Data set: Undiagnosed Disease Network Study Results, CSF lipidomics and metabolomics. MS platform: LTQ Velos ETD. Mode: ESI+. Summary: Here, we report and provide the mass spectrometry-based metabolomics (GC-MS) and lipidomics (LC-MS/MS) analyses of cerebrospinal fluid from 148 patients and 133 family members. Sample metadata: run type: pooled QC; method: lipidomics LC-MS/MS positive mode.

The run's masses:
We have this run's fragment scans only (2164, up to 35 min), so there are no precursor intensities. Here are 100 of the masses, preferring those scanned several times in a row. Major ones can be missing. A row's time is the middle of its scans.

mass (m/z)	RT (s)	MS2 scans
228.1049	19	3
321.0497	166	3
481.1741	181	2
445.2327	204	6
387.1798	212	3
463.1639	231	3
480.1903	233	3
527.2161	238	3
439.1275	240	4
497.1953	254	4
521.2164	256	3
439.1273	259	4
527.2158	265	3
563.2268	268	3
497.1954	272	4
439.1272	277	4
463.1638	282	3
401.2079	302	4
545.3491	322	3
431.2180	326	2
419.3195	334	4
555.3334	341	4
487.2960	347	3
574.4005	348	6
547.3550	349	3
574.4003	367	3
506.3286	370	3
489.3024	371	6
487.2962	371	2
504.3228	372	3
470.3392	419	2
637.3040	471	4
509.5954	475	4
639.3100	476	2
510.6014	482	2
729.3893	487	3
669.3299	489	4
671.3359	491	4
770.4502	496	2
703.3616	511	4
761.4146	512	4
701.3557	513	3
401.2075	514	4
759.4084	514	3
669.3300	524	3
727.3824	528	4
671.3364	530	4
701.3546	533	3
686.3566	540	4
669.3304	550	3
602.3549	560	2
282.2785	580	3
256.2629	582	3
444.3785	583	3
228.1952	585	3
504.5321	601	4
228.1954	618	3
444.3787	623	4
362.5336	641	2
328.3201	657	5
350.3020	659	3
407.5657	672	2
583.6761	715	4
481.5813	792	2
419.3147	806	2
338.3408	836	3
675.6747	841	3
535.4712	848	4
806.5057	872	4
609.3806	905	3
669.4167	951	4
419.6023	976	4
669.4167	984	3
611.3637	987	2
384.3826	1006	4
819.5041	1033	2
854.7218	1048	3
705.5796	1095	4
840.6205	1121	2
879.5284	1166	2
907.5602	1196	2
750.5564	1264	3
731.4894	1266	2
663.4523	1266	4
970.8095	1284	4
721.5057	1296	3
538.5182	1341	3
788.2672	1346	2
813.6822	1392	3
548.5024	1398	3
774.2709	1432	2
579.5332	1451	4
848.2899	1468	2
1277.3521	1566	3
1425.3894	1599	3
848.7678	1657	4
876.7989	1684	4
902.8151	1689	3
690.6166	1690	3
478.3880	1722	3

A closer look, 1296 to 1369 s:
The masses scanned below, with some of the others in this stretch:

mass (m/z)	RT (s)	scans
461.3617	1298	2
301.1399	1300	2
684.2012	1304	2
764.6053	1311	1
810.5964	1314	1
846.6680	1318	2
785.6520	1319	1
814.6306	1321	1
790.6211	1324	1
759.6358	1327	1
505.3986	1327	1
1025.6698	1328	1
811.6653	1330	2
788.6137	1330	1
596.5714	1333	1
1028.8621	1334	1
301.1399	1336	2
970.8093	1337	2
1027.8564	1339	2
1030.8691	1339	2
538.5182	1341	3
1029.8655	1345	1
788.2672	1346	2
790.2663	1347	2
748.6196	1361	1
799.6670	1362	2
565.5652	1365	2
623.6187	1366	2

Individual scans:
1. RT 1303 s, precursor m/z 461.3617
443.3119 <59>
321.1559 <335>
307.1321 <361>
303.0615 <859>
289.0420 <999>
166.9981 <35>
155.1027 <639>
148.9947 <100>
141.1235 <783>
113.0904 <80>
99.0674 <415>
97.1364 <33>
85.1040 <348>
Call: Composition C29H49O4+; not identified further. This scan alone may not settle the call. Much of the strong signal is not assigned to this ion.

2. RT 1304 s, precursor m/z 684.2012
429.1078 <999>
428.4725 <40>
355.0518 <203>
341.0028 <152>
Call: Likely siloxane background ion. This scan alone may not settle the call.

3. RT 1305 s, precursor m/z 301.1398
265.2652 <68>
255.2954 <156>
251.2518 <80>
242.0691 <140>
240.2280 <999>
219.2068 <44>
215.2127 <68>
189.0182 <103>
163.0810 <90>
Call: Composition C16H22NaO4+; not identified further. This ion alone may not settle the call.

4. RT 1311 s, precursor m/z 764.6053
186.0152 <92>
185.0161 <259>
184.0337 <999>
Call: Ion formula probably C42H85NO8P+. What was isolated is the M+2 isotope of that ion.

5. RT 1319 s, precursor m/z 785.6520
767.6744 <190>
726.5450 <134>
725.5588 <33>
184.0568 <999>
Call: Composition C45H90N2O6P+; not identified further. Much of the strong signal is not assigned to this ion.

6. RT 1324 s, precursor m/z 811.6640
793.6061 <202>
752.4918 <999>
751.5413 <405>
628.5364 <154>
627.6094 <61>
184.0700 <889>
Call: Composition C47H92N2O6P+; not identified further. This scan alone may not settle the call. Much of the strong signal is not assigned to this ion.

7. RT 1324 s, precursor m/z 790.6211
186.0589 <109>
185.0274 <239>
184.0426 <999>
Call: Ion formula probably C44H87NO8P+. What was isolated is the M+2 isotope of that ion.

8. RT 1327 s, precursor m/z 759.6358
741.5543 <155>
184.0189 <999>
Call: Ion formula probably C43H88N2O6P+.

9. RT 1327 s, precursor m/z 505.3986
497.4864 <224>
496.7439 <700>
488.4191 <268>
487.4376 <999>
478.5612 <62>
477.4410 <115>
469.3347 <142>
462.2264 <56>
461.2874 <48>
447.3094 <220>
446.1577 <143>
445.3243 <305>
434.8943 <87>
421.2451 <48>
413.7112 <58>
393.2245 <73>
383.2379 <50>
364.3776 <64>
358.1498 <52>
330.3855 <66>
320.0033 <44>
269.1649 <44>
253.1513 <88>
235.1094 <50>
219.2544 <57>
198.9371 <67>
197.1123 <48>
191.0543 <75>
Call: Ion formula probably C30H53N2O4+. This scan alone may not settle the call. Much of the strong signal is not assigned to this ion.

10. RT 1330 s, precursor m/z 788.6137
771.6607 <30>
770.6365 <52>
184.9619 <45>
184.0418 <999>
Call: Ion formula probably C44H87NO8P+. This scan alone may not settle the call. Much of the strong signal is not assigned to this ion.

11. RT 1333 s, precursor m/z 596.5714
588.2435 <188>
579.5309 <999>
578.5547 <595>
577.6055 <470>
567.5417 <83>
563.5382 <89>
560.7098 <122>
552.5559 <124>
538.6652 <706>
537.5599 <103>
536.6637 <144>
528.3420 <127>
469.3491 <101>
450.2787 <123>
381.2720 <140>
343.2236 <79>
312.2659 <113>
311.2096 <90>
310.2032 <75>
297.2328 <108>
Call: Likely inorganic or metal-containing ion.

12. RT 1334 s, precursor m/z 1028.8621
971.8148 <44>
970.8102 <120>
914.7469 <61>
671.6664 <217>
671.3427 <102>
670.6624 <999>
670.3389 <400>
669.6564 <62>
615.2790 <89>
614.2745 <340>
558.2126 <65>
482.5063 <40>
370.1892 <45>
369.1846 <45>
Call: Ion formula probably C67H114NO6+. This scan alone may not settle the call.

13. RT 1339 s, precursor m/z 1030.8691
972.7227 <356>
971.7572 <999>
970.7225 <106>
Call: Ion formula probably C67H114NO6+. What was isolated is the M+2 isotope of that ion.

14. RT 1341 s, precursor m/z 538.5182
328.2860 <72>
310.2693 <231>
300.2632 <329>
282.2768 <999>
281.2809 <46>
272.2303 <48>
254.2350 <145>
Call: Composition C34H68NO3+; not identified further.

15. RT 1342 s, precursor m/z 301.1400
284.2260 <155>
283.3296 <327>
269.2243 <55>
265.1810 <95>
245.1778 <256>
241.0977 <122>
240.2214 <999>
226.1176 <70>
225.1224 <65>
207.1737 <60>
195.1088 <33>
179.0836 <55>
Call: Composition C16H22NaO4+; not identified further. This ion alone may not settle the call.

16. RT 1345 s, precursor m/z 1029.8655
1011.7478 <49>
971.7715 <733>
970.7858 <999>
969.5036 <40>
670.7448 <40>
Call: Ion formula probably C67H114NO6+. What was isolated is the M+1 isotope of that ion.

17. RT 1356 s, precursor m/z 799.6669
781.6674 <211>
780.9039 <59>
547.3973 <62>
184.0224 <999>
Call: Ion formula probably C46H92N2O6P+. This scan alone may not settle the call.

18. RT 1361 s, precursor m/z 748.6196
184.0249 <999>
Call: Ion formula probably C42H87NO7P+. This scan alone may not settle the call.

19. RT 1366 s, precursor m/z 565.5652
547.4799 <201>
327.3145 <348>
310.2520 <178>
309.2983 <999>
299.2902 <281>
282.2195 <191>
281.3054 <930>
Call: Composition C36H73N2O2+; not identified further. This scan alone may not settle the call.

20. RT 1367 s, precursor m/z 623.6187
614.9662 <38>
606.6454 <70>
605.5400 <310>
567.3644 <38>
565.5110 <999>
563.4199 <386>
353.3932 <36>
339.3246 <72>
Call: Likely inorganic or metal-containing ion. This scan alone may not settle the call.

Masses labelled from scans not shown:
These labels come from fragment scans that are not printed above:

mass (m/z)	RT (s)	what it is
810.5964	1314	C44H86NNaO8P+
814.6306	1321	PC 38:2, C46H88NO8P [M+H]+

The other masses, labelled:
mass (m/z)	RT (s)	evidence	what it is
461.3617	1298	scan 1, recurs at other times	probably C29H49O4+ (the spectrum may be mixed) (perhaps background, or a peak's tail)
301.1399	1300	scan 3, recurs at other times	probably C16H22NaO4+ (perhaps background, or a peak's tail)
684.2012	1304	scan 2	probably a siloxane background ion
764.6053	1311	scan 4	perhaps an isotope peak of C42H85NO8P+
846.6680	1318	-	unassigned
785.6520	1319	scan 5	probably C45H90N2O6P+ (the spectrum may be mixed)
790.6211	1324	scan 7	perhaps an isotope peak of C44H87NO8P+
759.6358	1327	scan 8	tentatively C43H88N2O6P+
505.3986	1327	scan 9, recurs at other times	tentatively C30H53N2O4+ (the spectrum may be mixed) (perhaps background, or a peak's tail)
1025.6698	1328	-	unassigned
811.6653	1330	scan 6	probably C47H92N2O6P+ (the spectrum may be mixed)
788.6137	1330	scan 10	tentatively C44H87NO8P+ (the spectrum may be mixed)
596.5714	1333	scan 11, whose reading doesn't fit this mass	unassigned
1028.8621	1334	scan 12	tentatively C67H114NO6+
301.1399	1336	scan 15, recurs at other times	probably C16H22NaO4+ (perhaps background, or a peak's tail)
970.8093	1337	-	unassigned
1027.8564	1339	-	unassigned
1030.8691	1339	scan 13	perhaps an isotope peak of C67H114NO6+
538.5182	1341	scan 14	probably C34H68NO3+
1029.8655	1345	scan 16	perhaps an isotope peak of C67H114NO6+
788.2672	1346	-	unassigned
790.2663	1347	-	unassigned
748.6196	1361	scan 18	tentatively C42H87NO7P+
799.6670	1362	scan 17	tentatively C46H92N2O6P+
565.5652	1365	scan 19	probably C36H73N2O2+
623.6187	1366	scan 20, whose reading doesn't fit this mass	unassigned